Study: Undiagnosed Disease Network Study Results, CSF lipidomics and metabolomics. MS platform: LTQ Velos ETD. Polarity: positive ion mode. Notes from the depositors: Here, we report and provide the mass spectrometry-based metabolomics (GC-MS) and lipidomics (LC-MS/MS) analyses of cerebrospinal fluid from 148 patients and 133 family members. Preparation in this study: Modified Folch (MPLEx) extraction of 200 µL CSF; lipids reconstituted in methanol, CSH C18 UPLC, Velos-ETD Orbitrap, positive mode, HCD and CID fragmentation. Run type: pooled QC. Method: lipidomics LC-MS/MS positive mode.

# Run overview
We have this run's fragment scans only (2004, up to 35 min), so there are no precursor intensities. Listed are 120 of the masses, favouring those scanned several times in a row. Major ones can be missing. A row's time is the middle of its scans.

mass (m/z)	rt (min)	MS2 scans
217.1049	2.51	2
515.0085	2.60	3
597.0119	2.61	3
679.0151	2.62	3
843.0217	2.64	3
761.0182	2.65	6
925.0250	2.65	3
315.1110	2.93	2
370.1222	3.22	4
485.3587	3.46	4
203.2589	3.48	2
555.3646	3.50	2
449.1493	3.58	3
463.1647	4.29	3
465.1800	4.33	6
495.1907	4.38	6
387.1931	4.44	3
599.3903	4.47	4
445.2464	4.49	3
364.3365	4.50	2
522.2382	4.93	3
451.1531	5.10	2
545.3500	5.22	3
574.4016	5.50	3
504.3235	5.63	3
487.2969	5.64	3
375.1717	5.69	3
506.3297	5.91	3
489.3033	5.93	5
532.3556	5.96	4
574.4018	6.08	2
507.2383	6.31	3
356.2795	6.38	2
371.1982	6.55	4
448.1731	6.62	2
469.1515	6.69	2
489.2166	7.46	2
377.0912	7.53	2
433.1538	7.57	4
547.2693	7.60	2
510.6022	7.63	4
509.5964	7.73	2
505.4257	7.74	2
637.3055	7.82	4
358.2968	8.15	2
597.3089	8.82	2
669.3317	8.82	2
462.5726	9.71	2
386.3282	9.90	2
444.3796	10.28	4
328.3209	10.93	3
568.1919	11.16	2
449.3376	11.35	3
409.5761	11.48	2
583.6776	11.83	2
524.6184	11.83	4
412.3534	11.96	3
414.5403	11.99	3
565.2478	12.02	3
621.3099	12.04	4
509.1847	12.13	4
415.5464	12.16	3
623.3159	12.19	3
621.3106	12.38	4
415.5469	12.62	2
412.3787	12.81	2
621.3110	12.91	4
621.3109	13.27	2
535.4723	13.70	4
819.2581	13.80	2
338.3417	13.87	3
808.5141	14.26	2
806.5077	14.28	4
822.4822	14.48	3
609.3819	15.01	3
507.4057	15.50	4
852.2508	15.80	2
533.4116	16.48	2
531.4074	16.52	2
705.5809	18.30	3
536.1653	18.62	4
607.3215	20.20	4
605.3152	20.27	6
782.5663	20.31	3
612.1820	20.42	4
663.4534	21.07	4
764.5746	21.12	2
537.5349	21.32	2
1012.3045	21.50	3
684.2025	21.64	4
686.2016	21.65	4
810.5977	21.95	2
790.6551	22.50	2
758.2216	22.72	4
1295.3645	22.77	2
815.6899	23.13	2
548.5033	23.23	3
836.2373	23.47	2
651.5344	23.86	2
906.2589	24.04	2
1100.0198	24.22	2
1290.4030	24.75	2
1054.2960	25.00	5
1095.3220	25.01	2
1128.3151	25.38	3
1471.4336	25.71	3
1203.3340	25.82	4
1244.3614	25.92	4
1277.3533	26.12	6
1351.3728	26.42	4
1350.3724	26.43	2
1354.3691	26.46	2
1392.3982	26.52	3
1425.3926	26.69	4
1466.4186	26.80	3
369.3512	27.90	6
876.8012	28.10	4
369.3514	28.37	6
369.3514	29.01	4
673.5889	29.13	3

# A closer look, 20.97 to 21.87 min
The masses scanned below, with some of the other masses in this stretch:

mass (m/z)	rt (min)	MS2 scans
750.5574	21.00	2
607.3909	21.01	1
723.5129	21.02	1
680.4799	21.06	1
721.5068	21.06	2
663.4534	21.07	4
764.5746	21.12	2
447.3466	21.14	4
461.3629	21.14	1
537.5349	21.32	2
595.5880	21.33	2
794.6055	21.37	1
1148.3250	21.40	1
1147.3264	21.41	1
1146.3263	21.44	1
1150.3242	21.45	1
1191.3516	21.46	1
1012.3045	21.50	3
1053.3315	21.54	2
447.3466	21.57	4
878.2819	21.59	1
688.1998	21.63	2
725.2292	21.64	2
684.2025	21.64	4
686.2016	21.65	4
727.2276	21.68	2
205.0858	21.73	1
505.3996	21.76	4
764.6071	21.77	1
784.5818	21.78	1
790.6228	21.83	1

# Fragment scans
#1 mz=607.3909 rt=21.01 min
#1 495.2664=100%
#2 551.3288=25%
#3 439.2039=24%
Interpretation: Likely formula C38H55O4P ([M+H]+, ion C38H56O4P+). Confidence 0.88. Class: Organic phosphoric acids and derivatives.
Assigned peaks:
- 439.2039 C26H32O4P+
- 495.2664 C30H40O4P+
- 551.3288 C34H48O4P+
Candidates for C38H55O4P [M+H]+, with the chance of each:
- CC(C)(C)c1ccc(OP(=O)(Oc2ccc(C(C)(C)C)cc2C(C)(C)C)Oc2ccc(C(C)(C)C)cc2C(C)(C)C)cc1 (in silico): 16%
- (2-tert-butylphenyl) bis(2,4-ditert-butylphenyl) phosphate, CC(C)(C)c1ccc(OP(=O)(Oc2ccccc2C(C)(C)C)Oc2ccc(C(C)(C)C)cc2C(C)(C)C)c(C(C)(C)C)c1: 4%
- none of these: 80%

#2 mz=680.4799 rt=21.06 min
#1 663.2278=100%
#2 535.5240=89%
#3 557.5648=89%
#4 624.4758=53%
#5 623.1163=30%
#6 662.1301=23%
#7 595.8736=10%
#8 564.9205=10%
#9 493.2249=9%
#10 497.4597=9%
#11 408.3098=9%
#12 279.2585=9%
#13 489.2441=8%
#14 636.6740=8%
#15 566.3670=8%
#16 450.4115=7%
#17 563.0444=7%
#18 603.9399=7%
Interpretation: Ion formula probably C42H67NO4P+. Another ion of the same compound would help confirm this.

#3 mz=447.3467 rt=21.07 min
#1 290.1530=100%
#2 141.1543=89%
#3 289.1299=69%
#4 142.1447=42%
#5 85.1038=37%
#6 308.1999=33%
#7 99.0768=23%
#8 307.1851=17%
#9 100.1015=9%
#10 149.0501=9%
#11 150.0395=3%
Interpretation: Ion formula probably C28H47O4+. Much of the strong signal is not assigned to this ion.

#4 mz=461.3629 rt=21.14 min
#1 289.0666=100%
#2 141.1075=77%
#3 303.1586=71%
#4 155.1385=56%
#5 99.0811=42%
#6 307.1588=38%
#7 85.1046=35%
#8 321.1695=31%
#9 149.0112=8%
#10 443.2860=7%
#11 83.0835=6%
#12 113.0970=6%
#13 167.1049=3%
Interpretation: Ion formula probably C29H49O4+. This scan alone may not settle the call. Much of the strong signal is not assigned to this ion.

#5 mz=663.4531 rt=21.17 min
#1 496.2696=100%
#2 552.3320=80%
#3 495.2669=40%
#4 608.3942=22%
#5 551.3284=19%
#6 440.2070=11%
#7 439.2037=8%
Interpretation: [M+H]+ of C42H63O4P; best candidate, uncertain: Tris(2,4-di-tert-butylphenyl)phosphate, CC(C)(C)c1ccc(OP(=O)(Oc2ccc(C(C)(C)C)cc2C(C)(C)C)Oc2ccc(C(C)(C)C)cc2C(C)(C)C)c(C(C)(C)C)c1.

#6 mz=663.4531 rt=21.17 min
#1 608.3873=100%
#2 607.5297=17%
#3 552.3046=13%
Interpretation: Ion formula C42H64O4P+; adduct and structure open. This scan alone may not settle the call. Much of the strong signal is not assigned to this ion.

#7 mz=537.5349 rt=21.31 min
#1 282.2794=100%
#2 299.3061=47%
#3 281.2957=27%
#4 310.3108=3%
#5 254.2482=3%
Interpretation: [M+H]+ of C34H68N2O2; a weak lead is N-[2-(hexadecanoylamino)ethyl]hexadecanamide, CCCCCCCCCCCCCCCC(=O)NCCNC(=O)CCCCCCCCCCCCCCC or something close to it. Confidence 0.57. Class: Fatty Acyls.
Assigned peaks:
- 281.2957 C18H37N2+
- 282.2794 C18H36NO+
- 299.3061 C18H39N2O+

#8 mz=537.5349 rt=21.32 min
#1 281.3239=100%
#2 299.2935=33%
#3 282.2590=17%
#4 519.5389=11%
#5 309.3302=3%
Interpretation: Ion formula probably C34H69N2O2+. This scan alone may not settle the call. Much of the strong signal is not assigned to this ion.

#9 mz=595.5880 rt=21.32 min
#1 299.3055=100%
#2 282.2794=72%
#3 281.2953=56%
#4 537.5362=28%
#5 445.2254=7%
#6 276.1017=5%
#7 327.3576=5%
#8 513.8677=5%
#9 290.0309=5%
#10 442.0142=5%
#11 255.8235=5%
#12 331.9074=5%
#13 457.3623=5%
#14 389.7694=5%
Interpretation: Ranked ion formulas (unconfirmed): C36H75N4O2+, score 0.42. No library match.

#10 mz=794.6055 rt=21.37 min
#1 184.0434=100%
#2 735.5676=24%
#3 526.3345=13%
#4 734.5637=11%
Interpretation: Ion formula probably C46H85NO7P+. Confidence 0.89. Class: Glycerophospholipids.
Assigned peaks:
- 734.5637 C44H79O6P+•
- 735.5676 C44H80O6P+

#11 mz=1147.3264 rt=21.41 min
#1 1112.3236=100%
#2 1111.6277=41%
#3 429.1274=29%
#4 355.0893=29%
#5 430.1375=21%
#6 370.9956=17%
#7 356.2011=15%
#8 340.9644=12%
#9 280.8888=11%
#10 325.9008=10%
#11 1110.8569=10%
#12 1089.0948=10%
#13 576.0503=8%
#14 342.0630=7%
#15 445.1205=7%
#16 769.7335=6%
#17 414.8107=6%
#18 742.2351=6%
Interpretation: Ion formula probably C54H60NaO26+.

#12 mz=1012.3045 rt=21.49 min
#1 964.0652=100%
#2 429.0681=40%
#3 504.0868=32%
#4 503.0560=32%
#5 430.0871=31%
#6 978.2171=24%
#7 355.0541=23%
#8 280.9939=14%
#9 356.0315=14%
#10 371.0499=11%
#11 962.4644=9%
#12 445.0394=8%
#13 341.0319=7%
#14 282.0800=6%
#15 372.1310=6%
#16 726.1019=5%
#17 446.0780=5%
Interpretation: Likely siloxane background ion. This scan alone may not settle the call. Confidence 0.93.

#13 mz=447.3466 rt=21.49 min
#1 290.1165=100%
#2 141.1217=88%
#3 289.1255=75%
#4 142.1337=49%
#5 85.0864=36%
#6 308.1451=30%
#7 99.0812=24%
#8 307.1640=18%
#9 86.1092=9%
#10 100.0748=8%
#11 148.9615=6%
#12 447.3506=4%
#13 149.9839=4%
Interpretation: Ion formula probably C28H47O4+. This scan alone may not settle the call. Much of the strong signal is not assigned to this ion.

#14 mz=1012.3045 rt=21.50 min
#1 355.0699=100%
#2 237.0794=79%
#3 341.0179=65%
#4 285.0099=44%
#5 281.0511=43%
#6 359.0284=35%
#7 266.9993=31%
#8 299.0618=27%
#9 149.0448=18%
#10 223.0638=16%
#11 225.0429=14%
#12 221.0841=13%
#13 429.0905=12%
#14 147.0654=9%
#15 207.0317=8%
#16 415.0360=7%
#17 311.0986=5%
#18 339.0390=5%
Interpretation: Small ions: 149.0448 C5H9O5+, 147.0654 C6H11O4+. No confident formula. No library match.

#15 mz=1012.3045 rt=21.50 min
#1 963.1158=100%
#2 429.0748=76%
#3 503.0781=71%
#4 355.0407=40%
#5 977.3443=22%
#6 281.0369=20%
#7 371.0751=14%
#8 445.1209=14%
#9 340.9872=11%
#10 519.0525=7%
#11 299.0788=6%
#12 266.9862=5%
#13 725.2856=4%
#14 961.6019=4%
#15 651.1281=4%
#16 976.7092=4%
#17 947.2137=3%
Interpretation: Likely siloxane background ion. This scan alone may not settle the call. Confidence 0.93.

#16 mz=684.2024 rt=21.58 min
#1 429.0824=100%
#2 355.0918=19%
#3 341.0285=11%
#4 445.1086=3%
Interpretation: Likely siloxane background ion. This scan alone may not settle the call. Confidence 0.93.

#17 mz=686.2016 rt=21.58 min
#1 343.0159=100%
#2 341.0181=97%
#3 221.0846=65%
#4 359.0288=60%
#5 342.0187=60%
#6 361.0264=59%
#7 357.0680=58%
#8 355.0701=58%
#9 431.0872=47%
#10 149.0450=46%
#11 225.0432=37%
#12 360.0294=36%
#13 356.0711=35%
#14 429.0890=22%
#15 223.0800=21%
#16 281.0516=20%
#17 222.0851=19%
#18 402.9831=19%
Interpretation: Small ions: 149.0450 C5H9O5+. No confident formula. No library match.

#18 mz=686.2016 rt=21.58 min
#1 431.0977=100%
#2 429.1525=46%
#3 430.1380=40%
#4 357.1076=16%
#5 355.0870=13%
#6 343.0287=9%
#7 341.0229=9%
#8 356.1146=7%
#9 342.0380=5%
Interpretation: Likely siloxane background ion. This scan alone may not settle the call. Confidence 0.93.

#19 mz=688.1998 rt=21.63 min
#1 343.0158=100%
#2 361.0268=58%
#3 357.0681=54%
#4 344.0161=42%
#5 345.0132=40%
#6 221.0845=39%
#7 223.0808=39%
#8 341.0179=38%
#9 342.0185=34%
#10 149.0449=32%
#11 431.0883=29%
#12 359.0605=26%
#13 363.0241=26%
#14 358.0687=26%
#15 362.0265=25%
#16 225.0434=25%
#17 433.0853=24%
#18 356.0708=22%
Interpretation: Small ions: 149.0449 C5H9O5+. No confident formula. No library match.

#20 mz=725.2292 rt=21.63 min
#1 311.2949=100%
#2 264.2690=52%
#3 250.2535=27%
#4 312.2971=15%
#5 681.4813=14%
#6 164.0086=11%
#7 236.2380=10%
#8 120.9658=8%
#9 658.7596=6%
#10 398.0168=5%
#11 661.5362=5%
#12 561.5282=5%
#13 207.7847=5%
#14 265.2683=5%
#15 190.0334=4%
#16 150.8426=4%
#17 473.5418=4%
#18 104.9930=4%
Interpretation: Ion formula probably C33H41O18+. This scan alone may not settle the call. Much of the strong signal is not assigned to this ion.

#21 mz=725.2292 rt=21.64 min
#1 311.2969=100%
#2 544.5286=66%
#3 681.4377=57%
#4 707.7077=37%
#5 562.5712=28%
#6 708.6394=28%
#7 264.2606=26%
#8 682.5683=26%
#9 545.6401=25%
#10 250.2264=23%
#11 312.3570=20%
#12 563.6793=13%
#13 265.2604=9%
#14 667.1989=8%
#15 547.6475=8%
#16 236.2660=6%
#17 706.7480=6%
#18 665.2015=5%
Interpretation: Ion formula probably C33H41O18+. This scan alone may not settle the call. Much of the strong signal is not assigned to this ion.

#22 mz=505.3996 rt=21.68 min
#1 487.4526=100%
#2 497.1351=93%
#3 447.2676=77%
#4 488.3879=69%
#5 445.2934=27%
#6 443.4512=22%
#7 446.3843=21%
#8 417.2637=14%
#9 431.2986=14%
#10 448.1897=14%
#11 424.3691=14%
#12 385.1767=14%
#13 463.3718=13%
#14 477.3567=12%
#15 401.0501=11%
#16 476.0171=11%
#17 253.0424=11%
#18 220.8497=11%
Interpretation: Ion formula probably C30H53N2O4+. This scan alone may not settle the call. Much of the strong signal is not assigned to this ion.

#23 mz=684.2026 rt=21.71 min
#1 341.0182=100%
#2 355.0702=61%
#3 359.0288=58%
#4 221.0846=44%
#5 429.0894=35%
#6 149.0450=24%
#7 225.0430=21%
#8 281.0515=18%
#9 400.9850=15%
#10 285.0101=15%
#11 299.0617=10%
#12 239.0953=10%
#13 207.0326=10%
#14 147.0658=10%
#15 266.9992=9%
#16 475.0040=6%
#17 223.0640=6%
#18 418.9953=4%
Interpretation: Small ions: 149.0450 C5H9O5+, 147.0658 C6H11O4+. No confident formula. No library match.

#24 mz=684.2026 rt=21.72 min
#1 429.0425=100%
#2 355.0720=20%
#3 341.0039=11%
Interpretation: Likely siloxane background ion. This scan alone may not settle the call. Confidence 0.93.

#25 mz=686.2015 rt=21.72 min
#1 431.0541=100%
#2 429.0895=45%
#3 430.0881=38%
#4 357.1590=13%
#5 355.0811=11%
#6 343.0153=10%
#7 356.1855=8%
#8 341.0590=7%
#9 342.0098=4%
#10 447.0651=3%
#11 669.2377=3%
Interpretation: Likely siloxane background ion. This scan alone may not settle the call. Confidence 0.93.

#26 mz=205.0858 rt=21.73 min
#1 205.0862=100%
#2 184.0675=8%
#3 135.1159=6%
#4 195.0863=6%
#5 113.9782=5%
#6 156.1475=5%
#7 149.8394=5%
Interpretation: Ion formula probably C12H13O3+. This scan alone may not settle the call.

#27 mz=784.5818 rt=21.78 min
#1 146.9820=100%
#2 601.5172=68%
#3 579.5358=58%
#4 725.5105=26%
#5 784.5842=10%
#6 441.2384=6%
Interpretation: Ion formula probably C42H84NNaO8P+. Confidence 0.63. Class: Glycerophospholipids.
Assigned peaks:
- 146.9820 C2H5NaO4P+
- 441.2384 C21H39NaO6P+
- 579.5358 C37H71O4+
- 601.5172 C37H70NaO4+
- 725.5105 C39H75NaO8P+
- 784.5842 C42H84NNaO8P+ precursor

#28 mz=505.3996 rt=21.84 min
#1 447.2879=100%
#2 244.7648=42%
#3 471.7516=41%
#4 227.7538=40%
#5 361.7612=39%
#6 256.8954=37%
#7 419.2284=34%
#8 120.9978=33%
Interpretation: Ion formula probably C30H53N2O4+. This scan alone may not settle the call.

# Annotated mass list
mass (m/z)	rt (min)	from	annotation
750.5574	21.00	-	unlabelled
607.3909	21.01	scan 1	probably C38H55O4P [M+H]+
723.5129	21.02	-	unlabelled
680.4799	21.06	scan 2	tentatively C42H67NO4P+
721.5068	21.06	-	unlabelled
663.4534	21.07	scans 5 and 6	tentatively Tris(2,4-di-tert-butylphenyl)phosphate, C42H63O4P [M+H]+, usually a lab contaminant
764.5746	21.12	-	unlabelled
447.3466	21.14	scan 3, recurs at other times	tentatively C28H47O4+ (the spectrum may be mixed) (perhaps background, or a peak's tail)
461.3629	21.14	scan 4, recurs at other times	tentatively C29H49O4+ (the spectrum may be mixed) (perhaps background, or a peak's tail)
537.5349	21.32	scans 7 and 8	tentatively N-[2-(hexadecanoylamino)ethyl]hexadecanamide or an isomer, C34H68N2O2 [M+H]+, usually a lab contaminant
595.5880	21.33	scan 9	unlabelled
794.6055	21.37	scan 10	tentatively C46H85NO7P+
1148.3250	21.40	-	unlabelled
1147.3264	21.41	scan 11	tentatively C54H60NaO26+
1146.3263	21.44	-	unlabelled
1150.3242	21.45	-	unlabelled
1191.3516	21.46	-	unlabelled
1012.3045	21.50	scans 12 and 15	probably a siloxane background ion
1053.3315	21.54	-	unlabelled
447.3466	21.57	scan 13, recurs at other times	tentatively C28H47O4+ (the spectrum may be mixed) (perhaps background, or a peak's tail)
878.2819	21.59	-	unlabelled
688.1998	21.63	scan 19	unlabelled
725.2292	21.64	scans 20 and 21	tentatively C33H41O18+ (the spectrum may be mixed)
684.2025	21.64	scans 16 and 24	probably a siloxane background ion
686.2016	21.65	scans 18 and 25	probably a siloxane background ion
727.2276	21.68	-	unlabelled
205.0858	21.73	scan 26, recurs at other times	tentatively C12H13O3+ (perhaps background, or a peak's tail)
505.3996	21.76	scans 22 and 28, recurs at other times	tentatively C30H53N2O4+ (the spectrum may be mixed) (perhaps background, or a peak's tail)
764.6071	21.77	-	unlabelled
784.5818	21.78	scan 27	tentatively C42H84NNaO8P+
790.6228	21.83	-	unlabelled